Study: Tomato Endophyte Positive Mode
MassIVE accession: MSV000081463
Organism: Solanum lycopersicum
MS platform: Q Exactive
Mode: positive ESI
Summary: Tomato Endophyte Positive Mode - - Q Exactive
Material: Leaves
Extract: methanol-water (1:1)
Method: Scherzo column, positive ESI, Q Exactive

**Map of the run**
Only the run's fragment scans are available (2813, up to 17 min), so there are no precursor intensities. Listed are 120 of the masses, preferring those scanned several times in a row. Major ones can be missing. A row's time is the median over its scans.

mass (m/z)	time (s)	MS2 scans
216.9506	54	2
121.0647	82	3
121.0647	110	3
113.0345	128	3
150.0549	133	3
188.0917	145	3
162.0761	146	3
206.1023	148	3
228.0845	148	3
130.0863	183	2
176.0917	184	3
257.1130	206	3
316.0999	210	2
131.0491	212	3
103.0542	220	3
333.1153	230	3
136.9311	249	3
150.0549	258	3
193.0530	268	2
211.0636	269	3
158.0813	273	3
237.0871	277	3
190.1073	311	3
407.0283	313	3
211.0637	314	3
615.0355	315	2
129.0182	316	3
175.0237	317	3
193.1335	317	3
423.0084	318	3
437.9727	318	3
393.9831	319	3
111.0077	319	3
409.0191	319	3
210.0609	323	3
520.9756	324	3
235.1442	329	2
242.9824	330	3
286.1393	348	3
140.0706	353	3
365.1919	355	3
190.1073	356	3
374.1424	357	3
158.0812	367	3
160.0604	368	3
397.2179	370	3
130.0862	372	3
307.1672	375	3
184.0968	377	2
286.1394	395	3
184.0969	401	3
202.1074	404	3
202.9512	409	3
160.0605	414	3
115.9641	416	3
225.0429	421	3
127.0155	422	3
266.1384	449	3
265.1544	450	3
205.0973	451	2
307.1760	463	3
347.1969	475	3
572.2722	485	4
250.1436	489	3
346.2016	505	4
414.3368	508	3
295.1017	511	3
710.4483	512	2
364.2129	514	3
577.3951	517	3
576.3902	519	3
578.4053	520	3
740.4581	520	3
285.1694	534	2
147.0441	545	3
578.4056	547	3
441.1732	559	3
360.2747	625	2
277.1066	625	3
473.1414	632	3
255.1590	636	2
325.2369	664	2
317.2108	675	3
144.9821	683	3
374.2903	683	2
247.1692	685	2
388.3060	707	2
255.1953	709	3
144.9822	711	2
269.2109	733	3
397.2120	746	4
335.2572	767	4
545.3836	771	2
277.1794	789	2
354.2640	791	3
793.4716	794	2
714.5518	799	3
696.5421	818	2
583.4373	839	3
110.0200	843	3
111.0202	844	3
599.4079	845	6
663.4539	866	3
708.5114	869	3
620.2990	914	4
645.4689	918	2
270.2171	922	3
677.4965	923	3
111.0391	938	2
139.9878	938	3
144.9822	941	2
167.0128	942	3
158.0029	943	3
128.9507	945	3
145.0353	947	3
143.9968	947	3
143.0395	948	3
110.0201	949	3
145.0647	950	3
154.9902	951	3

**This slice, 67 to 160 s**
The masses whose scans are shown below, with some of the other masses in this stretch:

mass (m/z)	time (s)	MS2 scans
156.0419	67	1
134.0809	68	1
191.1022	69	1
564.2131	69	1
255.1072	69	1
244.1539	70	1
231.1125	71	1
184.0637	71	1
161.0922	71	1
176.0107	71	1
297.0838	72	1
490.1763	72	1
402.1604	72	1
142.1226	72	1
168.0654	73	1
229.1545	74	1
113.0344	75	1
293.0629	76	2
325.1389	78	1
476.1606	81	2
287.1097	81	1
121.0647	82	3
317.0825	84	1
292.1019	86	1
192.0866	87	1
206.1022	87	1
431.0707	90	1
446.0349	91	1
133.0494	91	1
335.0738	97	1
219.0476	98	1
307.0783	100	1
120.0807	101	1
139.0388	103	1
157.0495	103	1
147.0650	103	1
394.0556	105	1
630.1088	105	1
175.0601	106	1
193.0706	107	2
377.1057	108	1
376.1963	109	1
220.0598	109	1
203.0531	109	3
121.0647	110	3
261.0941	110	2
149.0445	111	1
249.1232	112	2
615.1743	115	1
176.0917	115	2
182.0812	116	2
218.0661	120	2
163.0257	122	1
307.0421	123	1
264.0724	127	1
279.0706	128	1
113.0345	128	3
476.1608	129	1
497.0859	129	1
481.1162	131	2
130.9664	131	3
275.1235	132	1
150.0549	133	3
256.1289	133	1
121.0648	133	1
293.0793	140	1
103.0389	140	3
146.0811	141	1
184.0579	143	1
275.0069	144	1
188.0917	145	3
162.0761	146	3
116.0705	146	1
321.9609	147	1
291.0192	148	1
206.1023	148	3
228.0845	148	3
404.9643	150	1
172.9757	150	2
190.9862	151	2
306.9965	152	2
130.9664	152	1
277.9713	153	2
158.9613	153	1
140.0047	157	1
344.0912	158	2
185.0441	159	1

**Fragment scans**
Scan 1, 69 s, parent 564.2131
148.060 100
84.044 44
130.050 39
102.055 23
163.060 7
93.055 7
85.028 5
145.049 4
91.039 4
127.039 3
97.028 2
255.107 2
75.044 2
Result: Fragments with one fitting formula: 130.050 C5H8NO3+, 102.055 C4H8NO2+, 93.055 C3H9O3+, 84.044 C4H6NO+. Commonly read as 84.044 (glutamate or glutamine fragment), though other structures fit. Formula: undetermined. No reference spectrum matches.

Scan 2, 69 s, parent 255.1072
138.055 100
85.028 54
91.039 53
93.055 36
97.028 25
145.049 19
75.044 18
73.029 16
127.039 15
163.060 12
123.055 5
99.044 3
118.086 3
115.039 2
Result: Composition C9H19O8+; not identified further. Likely class: Glycerolipids.
Peak assignments: 73.029 = C3H5O2+; 75.044 = C3H7O2+; 85.028 = C4H5O2+; 91.039 = C3H7O3+; 93.055 = C3H9O3+; 97.028 = C5H5O2+; 127.039 = C6H7O3+; 145.049 = C6H9O4+; 163.060 = C6H11O5+ (loss of C3H8O3)

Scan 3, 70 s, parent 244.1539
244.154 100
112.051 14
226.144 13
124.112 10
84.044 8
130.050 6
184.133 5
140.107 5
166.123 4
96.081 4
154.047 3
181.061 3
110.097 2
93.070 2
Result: Composition C12H22NO4+; not identified further.
Peak assignments: 84.044 = C4H6NO+; 93.070 = C7H9+; 96.081 = C6H10N+; 110.097 = C7H12N+; 124.112 = C8H14N+; 130.050 = C5H8NO3+; 140.107 = C8H14NO+; 166.123 = C10H16NO+ (loss of C2H6O3); 184.133 = C10H18NO2+ (loss of C2H4O2); 226.144 = C12H20NO3+ (loss of H2O); 244.154 = precursor

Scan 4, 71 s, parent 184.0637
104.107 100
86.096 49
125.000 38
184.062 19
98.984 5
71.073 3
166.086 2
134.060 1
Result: Likely choline sulfate, C[N+](C)(C)CCOS(=O)(=O)[O-] (C5H13NO4S, [M+H]+).
Chance of each structure for C5H13NO4S [M+H]+: 0.74 choline sulfate, C[N+](C)(C)CCOS(=O)(=O)[O-]; 0.26 not listed
Peak assignments: 86.096 = C5H12N+ (loss of H2O4S); 104.107 = C5H14NO+ choline; 184.062 = precursor

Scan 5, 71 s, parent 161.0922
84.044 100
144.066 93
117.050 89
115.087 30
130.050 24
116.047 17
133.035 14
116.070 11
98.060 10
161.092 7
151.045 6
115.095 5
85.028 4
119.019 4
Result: Ion C6H13N2O3+, likely [M+H]+ of C6H12N2O3; structure open.
Chance of each structure for C6H12N2O3 [M+H]+: 0.49 N5-methylglutamine, CNC(=O)CCC(N)C(=O)O; 0.06 5-amino-2-(methylamino)-5-oxopentanoic acid, CNC(CCC(N)=O)C(=O)O; 0.45 not listed
Peak assignments: 84.044 = C4H6NO+ (loss of C2H7NO2); 98.060 = C5H8NO+ (loss of CH5NO2); 115.087 = C5H11N2O+ (loss of CH2O2); 116.070 = C5H10NO2+ (loss of CH3NO); 130.050 = C5H8NO3+ (loss of CH5N); 144.066 = C6H10NO3+ (loss of NH3); 161.092 = precursor

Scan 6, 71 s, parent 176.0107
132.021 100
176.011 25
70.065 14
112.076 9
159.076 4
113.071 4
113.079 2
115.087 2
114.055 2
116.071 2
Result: Tentative composition C7H7KNO2+. Another ion of the same compound would help confirm this.
Peak assignments: 132.021 = C6H7KN+ (loss of CO2); 176.011 = precursor

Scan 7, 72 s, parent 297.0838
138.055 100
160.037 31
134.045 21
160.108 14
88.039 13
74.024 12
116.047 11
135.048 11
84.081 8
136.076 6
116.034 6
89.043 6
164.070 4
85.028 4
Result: Tentative composition C14H14N2NaO4+. Another ion of the same compound would help confirm this.
Peak assignments: 74.024 = C2H4NO2+; 84.081 = C5H10N+; 85.028 = C4H5O2+; 88.039 = C3H6NO2+; 116.034 = C4H6NO3+; 116.047 = C6H7NNa+; 134.045 = C4H8NO4+; 136.076 = C8H10NO+; 138.055 = C7H8NO2+; 160.037 = C7H7NNaO2+; 164.070 = C9H10NO2+

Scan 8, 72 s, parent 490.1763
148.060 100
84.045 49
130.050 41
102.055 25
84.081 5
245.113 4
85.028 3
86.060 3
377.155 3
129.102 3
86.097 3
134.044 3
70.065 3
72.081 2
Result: Fragments with one fitting formula: 130.050 C5H8NO3+, 102.055 C4H8NO2+, 84.045 C4H6NO+. Commonly read as 84.045 (glutamate or glutamine fragment), though other structures fit. Candidate ion formulas, none certain: C30H24N3O4+, score 0.46. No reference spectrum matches.

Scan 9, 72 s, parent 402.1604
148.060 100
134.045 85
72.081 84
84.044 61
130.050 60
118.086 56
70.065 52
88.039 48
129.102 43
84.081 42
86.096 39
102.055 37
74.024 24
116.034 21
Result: Fragments with one fitting formula: 130.050 C5H8NO3+, 129.102 C6H13N2O+, 118.086 C5H12NO2+, 116.034 C4H6NO3+, 102.055 C4H8NO2+, 88.039 C3H6NO2+, 86.096 C5H12N+, 84.081 C5H10N+, 84.044 C4H6NO+, 74.024 C2H4NO2+, 72.081 C4H10N+, 70.065 C4H8N+. Commonly read as 86.096 (leucine or isoleucine immonium), 84.081 (lysine or pipecolate immonium), 84.044 (glutamate or glutamine fragment), though other structures fit. Formula: undetermined. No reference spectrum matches.

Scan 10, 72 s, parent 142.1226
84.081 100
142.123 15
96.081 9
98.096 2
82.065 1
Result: Ion C8H16NO+, likely [M+H]+ of C8H15NO; structure open.
Chance of each structure for C8H15NO [M+H]+: 0.27 Hygrine, CC(=O)CC1CCCN1C; 0.19 Pelletierine, CC(=O)CC1CCCCN1; 0.54 not listed
Peak assignments: 84.081 = C5H10N+ (loss of C3H6O); 96.081 = C6H10N+ (loss of C2H6O); 142.123 = precursor

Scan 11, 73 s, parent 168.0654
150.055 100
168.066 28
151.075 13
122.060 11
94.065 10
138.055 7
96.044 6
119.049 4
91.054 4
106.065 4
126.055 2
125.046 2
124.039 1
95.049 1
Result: Ion C8H10NO3+, likely [M+H]+ of C8H9NO3; structure open.
Chance of each structure for C8H9NO3 [M+H]+: 0.15 Pyridoxal, Cc1ncc(CO)c(C=O)c1O; 0.85 not listed
Peak assignments: 94.065 = C6H8N+ (loss of C2H2O3); 96.044 = C5H6NO+ (loss of C3H4O2); 122.060 = C7H8NO+ (loss of CH2O2); 138.055 = C7H8NO2+ (loss of CH2O); 150.055 = C8H8NO2+ (loss of H2O); 168.066 = precursor

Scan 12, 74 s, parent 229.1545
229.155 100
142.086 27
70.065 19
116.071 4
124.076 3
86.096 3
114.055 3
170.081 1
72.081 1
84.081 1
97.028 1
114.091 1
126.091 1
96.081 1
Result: Tentatively Tmap, CC(C(=O)N1CCCC1C(=O)[O-])[N+](C)(C)C (C11H21N2O3, [M]+).
Chance of each structure for C11H20N2O3 [M]+: 0.68 Tmap, CC(C(=O)N1CCCC1C(=O)[O-])[N+](C)(C)C; 0.32 not listed
Peak assignments: 70.065 = C4H8N+; 72.081 = C4H10N+; 84.081 = C5H10N+; 86.096 = C5H12N+; 114.055 = C5H8NO2+; 116.071 = C5H10NO2+; 124.076 = C7H10NO+; 142.086 = C7H12NO2+ (loss of C4H9NO); 170.081 = C8H12NO3+ (loss of C3H9N); 229.155 = precursor

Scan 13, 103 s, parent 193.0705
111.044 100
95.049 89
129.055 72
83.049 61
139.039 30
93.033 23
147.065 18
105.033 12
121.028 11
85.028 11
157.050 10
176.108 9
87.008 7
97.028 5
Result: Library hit: Quinic acid; C7H12O6; [M+H]+; O=C(O)C1(O)CC(O)C(O)C(O)C1.
Peak assignments: 83.049 = C5H7O+; 85.028 = C4H5O2+; 87.008 = C3H3O3+; 93.033 = C6H5O+; 95.049 = C6H7O+; 97.028 = C5H5O2+; 111.044 = C6H7O2+; 121.028 = C7H5O2+; 129.055 = C6H9O3+ (loss of CH2O2 + H2O); 139.039 = C7H7O3+ (loss of 3 H2O); 147.065 = C6H11O4+ (loss of CH2O2); 157.050 = C7H9O4+ (loss of 2 H2O)

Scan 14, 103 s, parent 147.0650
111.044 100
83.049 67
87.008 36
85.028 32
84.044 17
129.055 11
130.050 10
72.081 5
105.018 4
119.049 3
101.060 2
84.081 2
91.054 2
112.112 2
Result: Composition C6H11O4+; not identified further. May be an in-source fragment.
Peak assignments: 83.049 = C5H7O+ (loss of CH2O2 + H2O); 85.028 = C4H5O2+ (loss of C2H6O2); 87.008 = C3H3O3+ (loss of C3H8O); 105.018 = C3H5O4+ (loss of C3H6); 111.044 = C6H7O2+ (loss of 2 H2O); 129.055 = C6H9O3+ (loss of H2O)

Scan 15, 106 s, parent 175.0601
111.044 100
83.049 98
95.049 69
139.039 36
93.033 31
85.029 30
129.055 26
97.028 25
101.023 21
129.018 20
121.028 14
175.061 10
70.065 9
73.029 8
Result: Comes out with scan 13, and together they fit one molecule, C7H12O6, as [M+H]+ there and [M+H-H2O]+ here. The ion is then C7H11O5+.
Peak assignments: 73.029 = C3H5O2+; 83.049 = C5H7O+ (loss of C2H4O4); 85.029 = C4H5O2+ (loss of C3H6O3); 93.033 = C6H5O+; 95.049 = C6H7O+ (loss of CH4O4); 97.028 = C5H5O2+ (loss of C2H6O3); 101.023 = C4H5O3+ (loss of C3H6O2); 111.044 = C6H7O2+ (loss of CH2O2 + H2O); 121.028 = C7H5O2+ (loss of 3 H2O); 129.018 = C5H5O4+ (loss of C2H6O); 129.055 = C6H9O3+ (loss of CH2O2); 139.039 = C7H7O3+ (loss of 2 H2O); 175.061 = precursor

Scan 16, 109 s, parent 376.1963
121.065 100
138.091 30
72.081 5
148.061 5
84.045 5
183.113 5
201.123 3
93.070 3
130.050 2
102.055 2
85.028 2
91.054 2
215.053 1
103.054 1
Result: Fragments with one fitting formula: 138.091 C8H12NO+, 121.065 C8H9O+. Candidate ion formulas, none certain: C17H30NO8+, score 0.89. Top candidate: [M+NH4]+ of C17H26O8. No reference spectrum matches.

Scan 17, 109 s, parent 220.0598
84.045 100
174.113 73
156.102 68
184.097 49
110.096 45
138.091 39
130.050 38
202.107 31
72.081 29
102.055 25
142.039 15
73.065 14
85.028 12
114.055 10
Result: Fragments with one fitting formula: 130.050 C5H8NO3+, 114.055 C5H8NO2+, 102.055 C4H8NO2+, 85.028 C4H5O2+, 84.045 C4H6NO+, 73.065 C4H9O+. Commonly read as 84.045 (glutamate or glutamine fragment), though other structures fit. Formula: undetermined. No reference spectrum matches.

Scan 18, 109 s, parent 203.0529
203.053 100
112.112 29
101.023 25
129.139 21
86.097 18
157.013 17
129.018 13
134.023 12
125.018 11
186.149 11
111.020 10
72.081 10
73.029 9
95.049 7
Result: Fragments with one fitting formula: 157.013 C6H5O5+, 73.029 C3H5O2+. Formula: undetermined. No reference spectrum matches.

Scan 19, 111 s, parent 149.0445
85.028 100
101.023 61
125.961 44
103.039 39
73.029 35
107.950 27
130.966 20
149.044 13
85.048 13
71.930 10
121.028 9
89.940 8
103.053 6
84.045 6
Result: Ion C5H9O5+, likely [M+H]+ of C5H8O5; structure open.
Chance of each structure for C5H8O5 [M+H]+: 0.15 Ribono-1,4-lactone, O=C1OC(CO)C(O)C1O; 0.09 apionolactone, O=C1OCC(O)(CO)C1O; 0.04 Hydroxymethylsuccinic acid, O=C(O)CC(CO)C(=O)O; 0.04 2-hydroxy-2-(3-hydroxyoxetan-3-yl)acetic acid, O=C(O)C(O)C1(O)COC1; 0.68 not listed
Peak assignments: 73.029 = C3H5O2+ (loss of C2H4O3); 85.028 = C4H5O2+ (loss of CH2O2 + H2O); 101.023 = C4H5O3+ (loss of CH4O2); 103.039 = C4H7O3+ (loss of CH2O2); 149.044 = precursor

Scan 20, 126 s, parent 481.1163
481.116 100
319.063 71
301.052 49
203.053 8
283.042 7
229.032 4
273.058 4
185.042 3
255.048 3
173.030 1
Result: Ion C16H26NaO15+, likely [M+Na]+ of C16H26O15; structure open.
Peak assignments: 185.042 = C6H10NaO5+; 203.053 = C6H12NaO6+; 229.032 = C7H10NaO7+; 273.058 = C9H14NaO8+; 283.042 = C10H12NaO8+; 301.052 = C10H14NaO9+; 319.063 = C10H16NaO10+; 481.116 = precursor

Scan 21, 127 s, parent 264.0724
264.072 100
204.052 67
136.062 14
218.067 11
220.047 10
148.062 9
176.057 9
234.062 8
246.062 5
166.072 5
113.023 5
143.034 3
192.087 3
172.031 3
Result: Ion C10H10N5O4+, likely [M+H]+ of C10H9N5O4; structure open.
Peak assignments: 113.023 = C5H5O3+; 136.062 = C5H6N5+; 143.034 = C6H7O4+; 148.062 = C6H6N5+; 166.072 = C6H8N5O+ (loss of C4H2O3); 176.057 = C7H6N5O+ (loss of C3H4O3); 192.087 = C8H10N5O+ (loss of C2O3); 204.052 = C8H6N5O2+ (loss of C2H4O2); 218.067 = C9H8N5O2+ (loss of CH2O2); 220.047 = C8H6N5O3+ (loss of C2H4O); 234.062 = C9H8N5O3+ (loss of CH2O); 246.062 = C10H8N5O3+ (loss of H2O); 264.072 = precursor

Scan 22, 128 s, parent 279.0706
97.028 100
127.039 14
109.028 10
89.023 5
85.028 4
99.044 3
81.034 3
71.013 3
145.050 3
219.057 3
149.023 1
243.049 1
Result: Composition C10H15O9+; not identified further.
Peak assignments: 89.023 = C3H5O3+; 97.028 = C5H5O2+; 109.028 = C6H5O2+; 127.039 = C6H7O3+

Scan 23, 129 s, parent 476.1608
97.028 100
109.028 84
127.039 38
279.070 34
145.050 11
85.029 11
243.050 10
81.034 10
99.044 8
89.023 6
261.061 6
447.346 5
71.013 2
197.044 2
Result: Comes out with scan 20, and together they fit one molecule, C16H26O15, as [M+Na]+ there and [M+NH4]+ here. The ion is then C16H30NO15+.
Chance of each structure for C16H26O15 [M+NH4]+: 0.11 O=C(O)CC(O)C(=O)OCC1(OC2OC(CO)C(O)C(O)C2O)OC(CO)C(O)C1O; 0.08 O=C(O)CC(O)C(=O)OCC1OC(OC2(CO)OC(CO)C(O)C2O)C(O)C(O)C1O (in silico); 0.07 O=C(O)CC(O)C(=O)OCC1OC(O)C(O)C(O)C1OC1OC(CO)C(O)C(O)C1O; 0.74 not listed
Peak assignments: 81.034 = C5H5O+; 85.029 = C4H5O2+; 89.023 = C3H5O3+; 97.028 = C5H5O2+; 99.044 = C5H7O2+; 109.028 = C6H5O2+; 127.039 = C6H7O3+; 145.050 = C6H9O4+; 243.050 = C10H11O7+; 261.061 = C10H13O8+; 279.070 = C10H15O9+

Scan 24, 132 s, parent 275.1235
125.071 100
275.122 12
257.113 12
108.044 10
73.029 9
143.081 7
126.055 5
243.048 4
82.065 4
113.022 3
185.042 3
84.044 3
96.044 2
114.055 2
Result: Ion C11H19N2O6+, likely [M+H]+ of C11H18N2O6; structure open.
Peak assignments: 73.029 = C3H5O2+; 108.044 = C6H6NO+; 125.071 = C6H9N2O+; 126.055 = C6H8NO2+; 143.081 = C6H11N2O2+; 257.113 = C11H17N2O5+ (loss of H2O); 275.122 = precursor

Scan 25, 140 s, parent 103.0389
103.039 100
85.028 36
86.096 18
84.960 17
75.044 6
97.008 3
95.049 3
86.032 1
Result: Neutral losses: H2O to 85.028, CO to 75.044. Fragments with one fitting formula: 85.028 C4H5O2+, 75.044 C3H7O2+. Formula: undetermined. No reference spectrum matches.

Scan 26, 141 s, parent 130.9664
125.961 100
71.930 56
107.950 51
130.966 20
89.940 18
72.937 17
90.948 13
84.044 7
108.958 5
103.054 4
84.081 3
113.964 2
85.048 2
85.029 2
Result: Reads as inorganic or metal-containing ion.

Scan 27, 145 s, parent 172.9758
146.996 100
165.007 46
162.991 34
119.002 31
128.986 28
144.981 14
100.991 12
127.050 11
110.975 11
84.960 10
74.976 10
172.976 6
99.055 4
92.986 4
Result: Likely calcium adduct ion: CaC4H5O5+.

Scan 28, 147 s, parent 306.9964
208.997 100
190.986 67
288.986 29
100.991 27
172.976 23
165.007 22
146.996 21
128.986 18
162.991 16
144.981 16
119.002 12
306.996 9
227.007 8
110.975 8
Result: Likely calcium adduct ion: CaC8H11O10+.

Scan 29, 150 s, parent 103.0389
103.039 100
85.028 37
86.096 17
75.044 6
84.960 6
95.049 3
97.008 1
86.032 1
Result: Neutral losses: H2O to 85.028, CO to 75.044. Fragments with one fitting formula: 85.028 C4H5O2+, 75.044 C3H7O2+. Formula: undetermined. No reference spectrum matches.

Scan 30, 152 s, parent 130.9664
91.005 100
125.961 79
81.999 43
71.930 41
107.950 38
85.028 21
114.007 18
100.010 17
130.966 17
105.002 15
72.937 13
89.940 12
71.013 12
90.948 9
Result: Likely iron adduct ion: FeC2H5NO2+.

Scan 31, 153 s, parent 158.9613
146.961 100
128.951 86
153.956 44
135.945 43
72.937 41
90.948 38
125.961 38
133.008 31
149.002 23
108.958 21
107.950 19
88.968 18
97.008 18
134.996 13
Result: Reads as salt cluster ion.

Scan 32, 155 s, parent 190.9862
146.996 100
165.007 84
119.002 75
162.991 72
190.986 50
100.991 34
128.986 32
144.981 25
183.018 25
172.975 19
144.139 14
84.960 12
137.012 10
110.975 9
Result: Likely calcium adduct ion: CaC4H7O6+.

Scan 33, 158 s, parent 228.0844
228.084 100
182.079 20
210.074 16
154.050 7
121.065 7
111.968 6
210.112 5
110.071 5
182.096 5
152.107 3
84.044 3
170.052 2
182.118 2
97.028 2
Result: Ion C8H15NNaO5+, likely [M+Na]+ of C8H15NO5; structure open.
Peak assignments: 84.044 = C4H6NO+; 97.028 = C5H5O2+; 121.065 = C8H9O+; 154.050 = C7H8NO3+; 182.079 = C7H13NNaO3+ (loss of CH2O2); 210.074 = C8H13NNaO4+ (loss of H2O); 228.084 = precursor

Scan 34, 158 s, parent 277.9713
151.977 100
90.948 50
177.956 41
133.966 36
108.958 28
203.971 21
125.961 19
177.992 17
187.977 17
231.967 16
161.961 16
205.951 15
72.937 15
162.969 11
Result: Reads as inorganic or metal-containing ion.

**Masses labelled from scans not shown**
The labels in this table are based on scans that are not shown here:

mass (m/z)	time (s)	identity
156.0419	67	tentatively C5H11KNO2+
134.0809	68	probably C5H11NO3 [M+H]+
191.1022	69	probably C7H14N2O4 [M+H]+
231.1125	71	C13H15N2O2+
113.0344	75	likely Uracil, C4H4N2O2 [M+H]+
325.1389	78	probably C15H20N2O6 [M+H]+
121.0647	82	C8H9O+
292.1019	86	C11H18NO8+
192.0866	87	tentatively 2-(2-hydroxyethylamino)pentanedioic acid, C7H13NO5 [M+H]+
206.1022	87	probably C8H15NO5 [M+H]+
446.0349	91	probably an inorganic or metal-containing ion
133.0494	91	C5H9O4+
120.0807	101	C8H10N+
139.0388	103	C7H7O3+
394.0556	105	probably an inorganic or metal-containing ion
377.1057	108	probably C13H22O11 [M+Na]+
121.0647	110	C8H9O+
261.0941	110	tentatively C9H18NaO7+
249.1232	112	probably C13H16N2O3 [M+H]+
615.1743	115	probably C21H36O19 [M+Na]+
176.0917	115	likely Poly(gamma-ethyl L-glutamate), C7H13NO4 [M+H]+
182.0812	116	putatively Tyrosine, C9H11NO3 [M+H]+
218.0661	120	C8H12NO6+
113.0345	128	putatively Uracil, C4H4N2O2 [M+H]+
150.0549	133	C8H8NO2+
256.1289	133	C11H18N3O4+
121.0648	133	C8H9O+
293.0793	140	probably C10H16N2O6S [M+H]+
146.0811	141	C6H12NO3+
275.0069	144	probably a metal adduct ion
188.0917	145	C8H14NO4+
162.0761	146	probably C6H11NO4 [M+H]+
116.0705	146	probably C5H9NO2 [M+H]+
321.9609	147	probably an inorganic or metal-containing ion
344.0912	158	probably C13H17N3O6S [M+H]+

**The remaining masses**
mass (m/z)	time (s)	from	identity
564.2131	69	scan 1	unknown
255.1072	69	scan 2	C9H19O8+
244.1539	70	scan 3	C12H22NO4+
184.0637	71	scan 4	likely choline sulfate, C5H13NO4S [M+H]+
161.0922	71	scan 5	probably C6H12N2O3 [M+H]+
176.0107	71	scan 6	tentatively C7H7KNO2+
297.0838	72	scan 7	tentatively C14H14N2NaO4+
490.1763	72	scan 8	unknown
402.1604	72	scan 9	unknown
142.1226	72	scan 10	probably C8H15NO [M+H]+
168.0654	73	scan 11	probably C8H9NO3 [M+H]+
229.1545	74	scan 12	tentatively Tmap, C11H21N2O3 [M]+
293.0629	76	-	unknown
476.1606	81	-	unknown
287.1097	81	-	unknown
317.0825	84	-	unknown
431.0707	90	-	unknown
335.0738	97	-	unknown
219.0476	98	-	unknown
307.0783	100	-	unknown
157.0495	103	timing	probably [M+H-2H2O]+ of the molecule that gives 193.0706 (putatively Quinic acid)
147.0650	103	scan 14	C6H11O4+
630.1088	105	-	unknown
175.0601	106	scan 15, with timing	probably [M+H-H2O]+ of the molecule that gives 193.0706 (putatively Quinic acid)
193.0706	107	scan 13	putatively Quinic acid, C7H12O6 [M+H]+
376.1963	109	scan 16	unknown
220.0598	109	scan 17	unknown
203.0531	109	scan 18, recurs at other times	unknown (perhaps background, or a peak's tail)
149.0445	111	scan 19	probably C5H8O5 [M+H]+
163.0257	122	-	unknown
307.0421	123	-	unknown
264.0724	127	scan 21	probably C10H9N5O4 [M+H]+
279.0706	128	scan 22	C10H15O9+
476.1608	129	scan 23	probably C16H26O15 [M+NH4]+
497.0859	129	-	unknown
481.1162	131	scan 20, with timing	probably [M+Na]+ of the molecule that gives 476.1608 (C16H26O15)
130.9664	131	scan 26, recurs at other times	probably an inorganic or metal-containing ion (perhaps background, or a peak's tail)
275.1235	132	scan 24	probably C11H18N2O6 [M+H]+
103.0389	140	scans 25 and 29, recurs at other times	unknown (perhaps background, or a peak's tail)
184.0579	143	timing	probably [M+Na]+ of the molecule that gives 162.0761 (C6H11NO4)
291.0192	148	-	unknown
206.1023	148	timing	probably [M+H]+ of the molecule that gives 228.0845 (C8H15NO5)
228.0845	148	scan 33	probably C8H15NO5 [M+Na]+
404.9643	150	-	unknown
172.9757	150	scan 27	probably a calcium adduct ion
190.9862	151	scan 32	probably a calcium adduct ion
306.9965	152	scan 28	probably a calcium adduct ion
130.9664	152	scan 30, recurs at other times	probably an iron adduct ion (perhaps background, or a peak's tail)
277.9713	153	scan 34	probably an inorganic or metal-containing ion
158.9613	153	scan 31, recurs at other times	probably a salt cluster ion (perhaps background, or a peak's tail)
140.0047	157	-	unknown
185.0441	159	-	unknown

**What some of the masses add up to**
- At 107 s, 3 masses probably come from one molecule, putatively Quinic acid (C7H12O6): 193.0706 [M+H]+, 175.0601 [M+H-H2O]+ and 157.0495 [M+H-2H2O]+.
- At 129 s, 2 masses probably come from one molecule, C16H26O15: 476.1608 [M+NH4]+ and 481.1162 [M+Na]+.
- At 146 s, 2 masses probably come from one molecule, C6H11NO4: 162.0761 [M+H]+ and 184.0579 [M+Na]+.
- At 148 s, 2 masses probably come from one molecule, C8H15NO5: 228.0845 [M+Na]+ and 206.1023 [M+H]+.